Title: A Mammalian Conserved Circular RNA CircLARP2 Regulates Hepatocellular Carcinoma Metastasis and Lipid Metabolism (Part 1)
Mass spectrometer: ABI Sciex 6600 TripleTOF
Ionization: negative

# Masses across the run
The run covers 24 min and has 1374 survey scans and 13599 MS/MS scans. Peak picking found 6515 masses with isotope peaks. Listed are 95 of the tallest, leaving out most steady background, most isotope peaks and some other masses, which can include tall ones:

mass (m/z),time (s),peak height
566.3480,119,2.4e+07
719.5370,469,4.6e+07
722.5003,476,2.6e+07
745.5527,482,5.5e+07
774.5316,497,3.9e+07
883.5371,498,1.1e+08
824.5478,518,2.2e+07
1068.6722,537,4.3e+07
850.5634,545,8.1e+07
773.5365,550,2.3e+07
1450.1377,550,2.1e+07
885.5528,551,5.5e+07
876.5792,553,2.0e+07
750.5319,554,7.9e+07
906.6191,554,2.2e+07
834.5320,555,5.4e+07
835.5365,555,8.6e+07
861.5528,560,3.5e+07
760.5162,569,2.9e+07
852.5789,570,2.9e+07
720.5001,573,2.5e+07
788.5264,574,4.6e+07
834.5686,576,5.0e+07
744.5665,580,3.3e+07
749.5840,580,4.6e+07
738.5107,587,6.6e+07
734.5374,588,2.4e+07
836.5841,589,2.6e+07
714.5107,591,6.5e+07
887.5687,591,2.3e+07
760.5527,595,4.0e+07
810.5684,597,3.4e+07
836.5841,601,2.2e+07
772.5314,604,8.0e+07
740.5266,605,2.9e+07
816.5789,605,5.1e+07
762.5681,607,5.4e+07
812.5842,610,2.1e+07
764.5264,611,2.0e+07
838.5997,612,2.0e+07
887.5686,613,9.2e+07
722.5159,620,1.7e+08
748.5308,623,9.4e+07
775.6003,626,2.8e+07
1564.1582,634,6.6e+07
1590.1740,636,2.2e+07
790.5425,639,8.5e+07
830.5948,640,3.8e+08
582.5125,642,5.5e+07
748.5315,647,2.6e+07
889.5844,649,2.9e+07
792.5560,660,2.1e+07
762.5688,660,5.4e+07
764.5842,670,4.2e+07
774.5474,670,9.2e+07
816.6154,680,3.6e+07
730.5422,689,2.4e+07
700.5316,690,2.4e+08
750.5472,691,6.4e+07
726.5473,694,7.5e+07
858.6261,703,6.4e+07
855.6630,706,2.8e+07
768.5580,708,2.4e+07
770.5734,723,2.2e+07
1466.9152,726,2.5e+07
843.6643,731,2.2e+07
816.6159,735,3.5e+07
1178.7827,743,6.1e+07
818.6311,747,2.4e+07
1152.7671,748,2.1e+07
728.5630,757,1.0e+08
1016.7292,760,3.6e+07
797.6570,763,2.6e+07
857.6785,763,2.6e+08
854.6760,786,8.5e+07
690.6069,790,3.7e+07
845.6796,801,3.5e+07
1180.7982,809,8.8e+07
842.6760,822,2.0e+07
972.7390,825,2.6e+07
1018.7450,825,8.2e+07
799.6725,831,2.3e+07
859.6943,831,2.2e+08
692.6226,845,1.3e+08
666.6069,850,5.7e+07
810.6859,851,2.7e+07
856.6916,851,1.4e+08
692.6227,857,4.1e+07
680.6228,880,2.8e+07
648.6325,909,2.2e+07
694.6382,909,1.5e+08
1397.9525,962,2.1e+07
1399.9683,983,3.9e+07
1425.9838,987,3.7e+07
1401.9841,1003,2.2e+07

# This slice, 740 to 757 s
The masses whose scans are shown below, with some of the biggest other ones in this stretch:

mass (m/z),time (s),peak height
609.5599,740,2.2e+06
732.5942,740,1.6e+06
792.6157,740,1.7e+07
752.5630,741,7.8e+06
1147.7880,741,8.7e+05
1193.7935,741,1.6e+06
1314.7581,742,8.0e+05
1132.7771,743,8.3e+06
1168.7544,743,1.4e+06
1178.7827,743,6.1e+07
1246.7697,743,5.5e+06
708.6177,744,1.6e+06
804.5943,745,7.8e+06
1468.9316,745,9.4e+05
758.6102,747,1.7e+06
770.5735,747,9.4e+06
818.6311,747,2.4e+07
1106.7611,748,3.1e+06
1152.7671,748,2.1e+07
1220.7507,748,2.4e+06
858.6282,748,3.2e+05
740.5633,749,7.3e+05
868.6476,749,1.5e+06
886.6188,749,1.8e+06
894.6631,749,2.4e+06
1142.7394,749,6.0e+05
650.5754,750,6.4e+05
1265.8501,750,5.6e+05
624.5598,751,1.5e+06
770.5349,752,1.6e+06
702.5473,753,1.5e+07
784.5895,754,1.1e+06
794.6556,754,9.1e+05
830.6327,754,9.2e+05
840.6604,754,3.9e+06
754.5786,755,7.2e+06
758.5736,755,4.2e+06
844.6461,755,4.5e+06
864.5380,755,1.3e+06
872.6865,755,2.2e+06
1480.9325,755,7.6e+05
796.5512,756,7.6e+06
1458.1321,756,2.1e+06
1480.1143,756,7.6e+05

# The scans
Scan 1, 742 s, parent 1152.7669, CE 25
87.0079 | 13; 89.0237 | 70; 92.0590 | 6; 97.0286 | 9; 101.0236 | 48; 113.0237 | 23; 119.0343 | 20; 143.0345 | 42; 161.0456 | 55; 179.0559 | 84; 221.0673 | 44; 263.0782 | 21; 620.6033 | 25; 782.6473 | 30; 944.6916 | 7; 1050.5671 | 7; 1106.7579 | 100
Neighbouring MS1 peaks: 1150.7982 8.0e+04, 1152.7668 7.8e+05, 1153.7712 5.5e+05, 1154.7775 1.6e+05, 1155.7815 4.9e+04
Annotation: Ion formula C59H110NO20-; adduct and structure open. Another ion of the same compound would help confirm this. Estimated probability 0.95.
Assigned peaks: m/z 89.0237 C3H5O3-; m/z 143.0345 C6H7O4-; m/z 161.0456 C6H9O5-; m/z 179.0559 C6H11O6-; m/z 221.0673 C8H13O7-; m/z 263.0782 C10H15O8-; m/z 944.6916 C48H98NO16-; m/z 1106.7579 C58H108NO18- (CH2O2 lost)

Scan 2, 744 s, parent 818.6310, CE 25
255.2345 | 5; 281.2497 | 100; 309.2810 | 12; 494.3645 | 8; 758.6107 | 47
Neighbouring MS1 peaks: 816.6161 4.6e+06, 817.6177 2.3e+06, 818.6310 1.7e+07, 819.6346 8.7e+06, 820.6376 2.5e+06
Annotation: A weak lead: PC O-36:1, C44H88NO7P, [M+HCOO]-. Estimated probability 0.61.
Assigned peaks: m/z 255.2345 C16H31O2-; m/z 281.2497 C18H33O2-; m/z 309.2810 C20H37O2-; m/z 494.3645 C25H53NO6P-; m/z 758.6107 C43H85NO7P- (C2H4O2 lost)

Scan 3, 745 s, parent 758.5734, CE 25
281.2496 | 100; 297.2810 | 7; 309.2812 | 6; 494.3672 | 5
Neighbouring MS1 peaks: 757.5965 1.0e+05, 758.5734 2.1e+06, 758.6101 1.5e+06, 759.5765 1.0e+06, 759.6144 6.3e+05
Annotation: Lipid: PE 18:1_19:0 (C42H82NO8P, [M-H]-).
Assigned peaks: m/z 281.2496 C18H33O2-; m/z 297.2810 C19H37O2-; m/z 309.2812 C20H37O2-

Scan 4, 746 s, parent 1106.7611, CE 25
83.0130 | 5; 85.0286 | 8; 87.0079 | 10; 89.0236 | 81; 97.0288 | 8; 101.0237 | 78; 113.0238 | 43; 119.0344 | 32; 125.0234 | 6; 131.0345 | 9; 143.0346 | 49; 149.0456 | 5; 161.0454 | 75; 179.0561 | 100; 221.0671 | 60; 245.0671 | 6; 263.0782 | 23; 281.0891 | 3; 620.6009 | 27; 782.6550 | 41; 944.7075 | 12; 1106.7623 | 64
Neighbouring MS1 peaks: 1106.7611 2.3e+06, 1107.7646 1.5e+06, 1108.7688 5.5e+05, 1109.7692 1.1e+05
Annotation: Elutes with scan 1, and together they fit one molecule, C58H109NO18, as [M+HCOO]- there and [M-H]- here. [M-H]- of C58H109NO18; a weak lead is CCCCCCCCCCCCCC=CC(O)C(COC1OC(COC2OC(CO)C(OC3OC(CO)C(O)C(O)C3O)C(O)C2O)C(O)C(O)C1O)NC(=O)CCCCCCCCCCCCCCCCCCCCC or something close to it. Estimated probability 0.52.
Assigned peaks: m/z 113.0238 C5H5O3-; m/z 119.0344 C4H7O4-; m/z 131.0345 C5H7O4-; m/z 143.0346 C6H7O4-; m/z 149.0456 C5H9O5-; m/z 161.0454 C6H9O5-; m/z 179.0561 C6H11O6-; m/z 221.0671 C8H13O7-; m/z 245.0671 C10H13O7-; m/z 263.0782 C10H15O8-; m/z 620.6009 C40H78NO3-; m/z 782.6550 C46H88NO8-; m/z 944.7075 C52H98NO13- (C6H10O5 lost); m/z 1106.7623 C58H108NO18- (precursor)

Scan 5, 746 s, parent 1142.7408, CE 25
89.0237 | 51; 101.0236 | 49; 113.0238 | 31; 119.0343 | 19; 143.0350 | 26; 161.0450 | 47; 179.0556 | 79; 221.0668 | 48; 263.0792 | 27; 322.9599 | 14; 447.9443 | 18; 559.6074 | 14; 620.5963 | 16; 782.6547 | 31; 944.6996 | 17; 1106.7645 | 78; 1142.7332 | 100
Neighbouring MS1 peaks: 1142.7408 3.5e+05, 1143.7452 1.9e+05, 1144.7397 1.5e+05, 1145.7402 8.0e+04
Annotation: Elutes with scan 4, and the two masses fit one molecule, C58H109NO18, as [M-H]- there and [M+Cl]- here. That would make the ion C58H109ClNO18-.

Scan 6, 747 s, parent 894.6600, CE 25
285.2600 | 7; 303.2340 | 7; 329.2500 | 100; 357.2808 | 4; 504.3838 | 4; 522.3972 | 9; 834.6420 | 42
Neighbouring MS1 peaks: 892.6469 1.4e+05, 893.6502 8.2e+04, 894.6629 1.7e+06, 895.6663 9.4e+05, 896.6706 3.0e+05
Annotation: A weak lead: PC O-42:5, C50H92NO7P, [M+HCOO]-. Estimated probability 0.69.
Assigned peaks: m/z 285.2600 C21H33-; m/z 303.2340 C20H31O2-; m/z 329.2500 C22H33O2-; m/z 834.6420 C49H89NO7P- (C2H4O2 lost)

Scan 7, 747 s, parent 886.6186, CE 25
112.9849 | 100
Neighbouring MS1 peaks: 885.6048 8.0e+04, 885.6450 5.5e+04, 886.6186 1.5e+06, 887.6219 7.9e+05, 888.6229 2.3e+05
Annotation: Appears at about the same time as scan 2, and together they fit one molecule, C44H88NO7P, as [M+HCOO]- there and [M+HCOO+HCOONa]- here. So this ion is probably C46H90NNaO11P-.

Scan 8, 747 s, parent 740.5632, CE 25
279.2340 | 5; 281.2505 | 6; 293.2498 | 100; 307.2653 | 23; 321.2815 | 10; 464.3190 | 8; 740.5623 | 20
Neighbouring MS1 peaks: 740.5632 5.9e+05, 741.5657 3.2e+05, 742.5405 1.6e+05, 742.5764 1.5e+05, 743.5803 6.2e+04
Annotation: Likely formula C42H80NO7P ([M-H]-, ion C42H79NO7P-). Estimated probability 0.98.
Assigned peaks: m/z 279.2340 C18H31O2-; m/z 293.2498 C19H33O2-; m/z 307.2653 C20H35O2-; m/z 321.2815 C21H37O2-; m/z 740.5623 C42H79NO7P- (precursor)

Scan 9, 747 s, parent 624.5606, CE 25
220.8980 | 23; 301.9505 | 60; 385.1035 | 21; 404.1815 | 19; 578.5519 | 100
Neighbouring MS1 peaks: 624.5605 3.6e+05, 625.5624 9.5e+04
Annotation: Ion formula C38H74NO5-; adduct and structure open. A better scan would help confirm this. Much of the strong signal is not assigned to this ion.

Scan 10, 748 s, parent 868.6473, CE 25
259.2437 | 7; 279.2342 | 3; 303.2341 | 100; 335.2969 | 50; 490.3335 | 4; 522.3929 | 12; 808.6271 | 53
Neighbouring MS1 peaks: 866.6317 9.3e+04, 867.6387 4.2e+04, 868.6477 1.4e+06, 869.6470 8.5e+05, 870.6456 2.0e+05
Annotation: Likely formula C48H90NO7P ([M+HCOO]-, ion C49H91NO9P-). Estimated probability 0.89.
Assigned peaks: m/z 259.2437 C19H31-; m/z 303.2341 C20H31O2-; m/z 335.2969 C22H39O2-; m/z 522.3929 C31H54O6-•; m/z 808.6271 C47H87NO7P- (C2H4O2 lost)

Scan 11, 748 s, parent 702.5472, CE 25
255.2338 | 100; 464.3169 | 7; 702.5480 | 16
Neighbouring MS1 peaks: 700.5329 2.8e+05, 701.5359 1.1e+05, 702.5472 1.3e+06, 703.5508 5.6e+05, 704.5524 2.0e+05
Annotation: Ion formula C39H77NO7P-; adduct and structure open. Estimated probability 0.99.
Assigned peaks: m/z 255.2338 C16H31O2-; m/z 464.3169 C23H47NO6P-; m/z 702.5480 C39H77NO7P- (precursor)

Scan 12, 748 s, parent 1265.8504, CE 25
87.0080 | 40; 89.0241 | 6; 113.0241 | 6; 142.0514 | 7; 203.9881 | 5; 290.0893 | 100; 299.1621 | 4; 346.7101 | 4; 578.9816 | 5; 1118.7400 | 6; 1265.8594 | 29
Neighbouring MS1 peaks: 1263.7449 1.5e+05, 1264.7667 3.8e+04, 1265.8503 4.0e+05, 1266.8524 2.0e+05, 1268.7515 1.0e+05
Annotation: Likely formula C65H122N2O21 ([M-H]-, ion C65H121N2O21-). Estimated probability 0.82. Likely class: Sphingolipids.
Structure candidates for C65H122N2O21 [M-H]-, most likely first: 0.16 GM3 d18:0/24:0, CCCCCCCCCCCCCCCCCCCCCCCC(=O)NC(COC1OC(CO)C(OC2OC(CO)C(O)C(OC3(C(=O)O)CC(O)C(NC(C)=O)C(C(O)C(O)CO)O3)C2O)C(O)C1O)C(O)CCCCCCCCCCCCCCC; 0.11 GM3 d20:0/22:0, CCCCCCCCCCCCCCCCCCCCCC(=O)NC(COC1OC(CO)C(OC2OC(CO)C(O)C(OC3(C(=O)O)CC(O)C(NC(C)=O)C(C(O)C(O)CO)O3)C2O)C(O)C1O)C(O)CCCCCCCCCCCCCCCCC; 0.04 CCCCCCCCCCCCCCCCCCCCCCCCCCCC(=O)NC(COC1OC(CO)C(OC2OC(CO)C(O)C(OC3(C(=O)O)CC(O)C(NC(C)=O)C(C(O)C(O)CO)O3)C2O)C(O)C1O)C(O)CCCCCCCCCCC; 0.04 CCCCCCCCCCCCCCCCCCCCCCCCCC(O)C(COC1OC(CO)C(OC2OC(CO)C(O)C(OC3(C(=O)O)CC(O)C(NC(C)=O)C(C(O)C(O)CO)O3)C2O)C(O)C1O)NC(=O)CCCCCCCCCCCCC; 0.03 CCCCCCCCCCCCCCCCCCCCC(O)C(COC1OC(CO)C(OC2OC(CO)C(O)C(OC3(C(=O)O)CC(O)C(NC(C)=O)C(C(O)C(O)CO)O3)C2O)C(O)C1O)NC(=O)CCCCCCCCCCCCCCCCCC; 0.62 something else
Assigned peaks: m/z 89.0241 C3H5O3-; m/z 113.0241 C5H5O3-; m/z 142.0514 C6H8NO3-; m/z 290.0893 C11H16NO8-; m/z 299.1621 C14H23N2O5-; m/z 1118.7400 C62H104NO16-; m/z 1265.8594 C65H121N2O21- (precursor)

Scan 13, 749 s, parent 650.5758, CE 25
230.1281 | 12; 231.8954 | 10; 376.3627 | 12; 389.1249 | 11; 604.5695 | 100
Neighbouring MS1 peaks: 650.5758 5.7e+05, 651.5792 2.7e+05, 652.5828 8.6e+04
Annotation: Ion formula probably C40H76NO5-. Estimated probability 0.90.
Assigned peaks: m/z 604.5695 C39H74NO3- (CH2O2 lost)

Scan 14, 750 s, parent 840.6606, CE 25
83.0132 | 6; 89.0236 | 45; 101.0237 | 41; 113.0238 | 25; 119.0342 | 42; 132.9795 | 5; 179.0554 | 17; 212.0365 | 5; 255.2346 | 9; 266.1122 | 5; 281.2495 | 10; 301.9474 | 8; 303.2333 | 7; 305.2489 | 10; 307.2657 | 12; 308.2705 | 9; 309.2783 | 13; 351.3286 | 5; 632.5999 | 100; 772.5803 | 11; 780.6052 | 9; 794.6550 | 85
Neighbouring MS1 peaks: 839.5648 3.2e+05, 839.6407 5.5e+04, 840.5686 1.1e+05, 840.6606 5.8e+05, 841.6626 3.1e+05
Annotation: Ion formula C48H90NO10-; adduct and structure open. Estimated probability 1.00.
Assigned peaks: m/z 83.0132 C4H3O2-; m/z 113.0238 C5H5O3-; m/z 255.2346 C16H31O2-; m/z 281.2495 C18H33O2-; m/z 303.2333 C20H31O2-; m/z 305.2489 C20H33O2-; m/z 307.2657 C20H35O2-; m/z 351.3286 C23H43O2-; m/z 632.5999 C41H78NO3-; m/z 794.6550 C47H88NO8- (CH2O2 lost)

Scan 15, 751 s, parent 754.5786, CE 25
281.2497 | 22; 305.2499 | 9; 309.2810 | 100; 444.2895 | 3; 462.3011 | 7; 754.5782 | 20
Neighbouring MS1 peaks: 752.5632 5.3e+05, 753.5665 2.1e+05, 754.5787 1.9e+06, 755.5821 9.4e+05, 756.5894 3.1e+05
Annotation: Ion formula C43H81NO7P-; adduct and structure open. Estimated probability 0.99.
Assigned peaks: m/z 281.2497 C18H33O2-; m/z 305.2499 C20H33O2-; m/z 309.2810 C20H37O2-; m/z 462.3011 C23H45NO6P-; m/z 754.5782 C43H81NO7P- (precursor)

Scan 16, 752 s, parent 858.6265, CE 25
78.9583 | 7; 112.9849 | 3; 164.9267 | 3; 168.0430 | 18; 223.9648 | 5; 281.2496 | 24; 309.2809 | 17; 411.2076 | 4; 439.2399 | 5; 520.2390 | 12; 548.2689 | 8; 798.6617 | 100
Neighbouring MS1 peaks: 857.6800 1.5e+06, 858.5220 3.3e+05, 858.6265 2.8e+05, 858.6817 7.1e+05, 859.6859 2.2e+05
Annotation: Ion formula C47H89NO10P-; adduct and structure open. A better scan would help confirm this. Much of the strong signal is not assigned to this ion. The spectrum may be mixed.

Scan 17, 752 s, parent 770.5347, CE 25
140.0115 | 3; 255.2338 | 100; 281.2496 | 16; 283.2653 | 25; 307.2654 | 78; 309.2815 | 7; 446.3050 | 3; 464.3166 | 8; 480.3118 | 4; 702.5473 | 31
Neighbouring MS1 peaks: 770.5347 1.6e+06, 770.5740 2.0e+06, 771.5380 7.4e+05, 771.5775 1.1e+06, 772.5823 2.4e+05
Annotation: Probably PE O-34:1, C39H78NO7P, as [M-H+HCOONa]-. Another ion of the same compound would help confirm this. Estimated probability 0.89. The spectrum may be mixed.
Assigned peaks: m/z 255.2338 C16H31O2-; m/z 281.2496 C18H33O2-; m/z 283.2653 C18H35O2-; m/z 307.2654 C20H35O2-; m/z 309.2815 C20H37O2-; m/z 464.3166 C23H47NO6P-; m/z 702.5473 C39H77NO7P- (CHNaO2 lost)

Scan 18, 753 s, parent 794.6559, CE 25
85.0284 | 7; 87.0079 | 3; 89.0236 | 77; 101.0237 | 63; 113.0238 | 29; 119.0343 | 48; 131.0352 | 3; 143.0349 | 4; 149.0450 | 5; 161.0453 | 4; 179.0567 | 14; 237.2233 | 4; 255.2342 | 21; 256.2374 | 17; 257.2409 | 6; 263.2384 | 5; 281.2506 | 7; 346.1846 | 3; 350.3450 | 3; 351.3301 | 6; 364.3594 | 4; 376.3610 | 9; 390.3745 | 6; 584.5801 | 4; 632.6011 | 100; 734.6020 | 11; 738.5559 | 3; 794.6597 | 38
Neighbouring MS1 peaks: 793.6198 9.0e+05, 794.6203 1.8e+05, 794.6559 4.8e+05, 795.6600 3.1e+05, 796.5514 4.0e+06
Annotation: Appears at about the same time as scan 14, and the two masses fit one molecule, C47H89NO8, as [M+HCOO]- there and [M-H]- here. Lipid HexCer 41:2;O2 (C47H89NO8, [M-H]-); chains and positions are not fixed.

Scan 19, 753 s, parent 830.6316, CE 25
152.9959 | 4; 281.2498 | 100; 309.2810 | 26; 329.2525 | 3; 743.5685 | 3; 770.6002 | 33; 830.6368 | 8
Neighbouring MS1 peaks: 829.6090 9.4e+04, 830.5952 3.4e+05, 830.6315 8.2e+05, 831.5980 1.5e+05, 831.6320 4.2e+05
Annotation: Comes out with scan 18, and together they fit one molecule, C47H89NO8, as [M-H]- there and [M+Cl]- here. From this scan alone: Ion formula probably C46H89NO9P-. Another ion of the same compound would help confirm this. Estimated probability 0.79.
Assigned peaks: m/z 152.9959 C3H6O5P-; m/z 281.2498 C18H33O2-; m/z 309.2810 C20H37O2-; m/z 830.6368 C46H89NO9P- (precursor)

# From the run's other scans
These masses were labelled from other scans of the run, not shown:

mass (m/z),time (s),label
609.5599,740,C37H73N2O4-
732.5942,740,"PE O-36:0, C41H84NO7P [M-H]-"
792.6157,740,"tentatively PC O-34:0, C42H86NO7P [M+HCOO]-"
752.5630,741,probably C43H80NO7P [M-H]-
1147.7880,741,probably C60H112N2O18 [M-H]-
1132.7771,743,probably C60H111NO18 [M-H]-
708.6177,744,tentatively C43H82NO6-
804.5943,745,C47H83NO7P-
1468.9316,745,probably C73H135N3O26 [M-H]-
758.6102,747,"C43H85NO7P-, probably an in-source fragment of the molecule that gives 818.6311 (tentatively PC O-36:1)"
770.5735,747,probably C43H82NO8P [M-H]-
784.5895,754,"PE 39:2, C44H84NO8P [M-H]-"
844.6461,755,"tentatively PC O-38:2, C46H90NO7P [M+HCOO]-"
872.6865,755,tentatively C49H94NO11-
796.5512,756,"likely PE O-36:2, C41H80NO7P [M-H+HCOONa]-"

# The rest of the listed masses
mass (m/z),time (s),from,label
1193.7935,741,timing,probably [M+HCOO]- of the molecule that gives 1147.7880 (C60H112N2O18)
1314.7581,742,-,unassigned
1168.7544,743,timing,probably [M+Cl]- of the molecule that gives 1132.7771 (C60H111NO18)
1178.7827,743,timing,probably [M+HCOO]- of the molecule that gives 1132.7771 (C60H111NO18)
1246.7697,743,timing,probably [M+CF3COO]- of the molecule that gives 1132.7771 (C60H111NO18)
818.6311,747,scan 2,"tentatively PC O-36:1, C44H88NO7P [M+HCOO]-"
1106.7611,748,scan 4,"tentatively CCCCCCCCCCCCCC=CC(O)C(COC1OC(COC2OC(CO)C(OC3OC(CO)C(O)C(O)C3O)C(O)C2O)C(O)C(O)C1O)NC(=O)CCCCCCCCCCCCCCCCCCCCC or an isomer, C58H109NO18 [M-H]-"
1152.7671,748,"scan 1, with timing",probably [M+HCOO]- of the molecule that gives 1106.7611 (C58H109NO18)
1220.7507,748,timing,probably [M+CF3COO]- of the molecule that gives 1106.7611 (C58H109NO18)
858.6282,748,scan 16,probably C47H89NO10P- (the spectrum may be mixed)
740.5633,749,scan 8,probably C42H80NO7P [M-H]-
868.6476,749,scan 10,probably C48H90NO7P [M+HCOO]-
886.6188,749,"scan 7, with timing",probably [M+HCOO+HCOONa]- of the molecule that gives 818.6311 (tentatively PC O-36:1)
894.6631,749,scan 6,"tentatively PC O-42:5, C50H92NO7P [M+HCOO]-"
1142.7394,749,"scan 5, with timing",probably [M+Cl]- of the molecule that gives 1106.7611 (C58H109NO18)
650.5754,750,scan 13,tentatively C40H76NO5-
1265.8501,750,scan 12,probably C65H122N2O21 [M-H]-
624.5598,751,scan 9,probably C38H74NO5- (the spectrum may be mixed)
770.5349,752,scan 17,"likely PE O-34:1, C39H78NO7P [M-H+HCOONa]- (the spectrum may be mixed)"
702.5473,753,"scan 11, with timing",probably [M-H]- of the molecule that gives 770.5349 (likely PE O-34:1)
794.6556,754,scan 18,"likely HexCer 41:2;O2, C47H89NO8 [M-H]-"
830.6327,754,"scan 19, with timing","tentatively C46H89NO9P-, though it may just be [M+Cl]- of the molecule that gives 794.6556 (likely HexCer 41:2;O2)"
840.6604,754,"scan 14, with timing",probably [M+HCOO]- of the molecule that gives 794.6556 (likely HexCer 41:2;O2)
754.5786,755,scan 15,C43H81NO7P-
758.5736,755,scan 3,"PE 18:1_19:0, C42H82NO8P [M-H]-"
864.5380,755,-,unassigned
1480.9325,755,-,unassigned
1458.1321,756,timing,probably [2M-H]- of the molecule that gives 796.5512 (likely PE O-36:2)
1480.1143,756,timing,probably [2M+Na-2H]- of the molecule that gives 796.5512 (likely PE O-36:2)

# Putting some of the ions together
- At 741 s, 2 masses probably come from one molecule, C60H112N2O18: 1147.7880 [M-H]- and 1193.7935 [M+HCOO]-.
- At 743 s, 4 masses probably come from one molecule, C60H111NO18: 1132.7771 [M-H]-, 1178.7827 [M+HCOO]-, 1168.7544 [M+Cl]- and 1246.7697 [M+CF3COO]-.
- At 747 s, 3 masses probably come from one molecule, tentatively PC O-36:1 (C44H88NO7P): 818.6311 [M+HCOO]-, 886.6188 [M+HCOO+HCOONa]- and 758.6102 fragment.
- At 748 s, 4 masses probably come from one molecule, tentatively CCCCCCCCCCCCCC=CC(O)C(COC1OC(COC2OC(CO)C(OC3OC(CO)C(O)C(O)C3O)C(O)C2O)C(O)C(O)C1O)NC(=O)CCCCCCCCCCCCCCCCCCCCC or an isomer (C58H109NO18): 1106.7611 [M-H]-, 1152.7671 [M+HCOO]-, 1142.7394 [M+Cl]- and 1220.7507 [M+CF3COO]-.
- At 752 s, 2 masses probably come from one molecule, likely PE O-34:1 (C39H78NO7P): 770.5349 [M-H+HCOONa]- and 702.5473 [M-H]-.
- At 754 s, 2 masses probably come from one molecule, likely HexCer 41:2;O2 (C47H89NO8): 794.6556 [M-H]- and 840.6604 [M+HCOO]-.
- At 756 s, 3 masses probably come from one molecule, likely PE O-36:2 (C41H80NO7P): 796.5512 [M-H+HCOONa]-, 1458.1321 [2M-H]- and 1480.1143 [2M+Na-2H]-.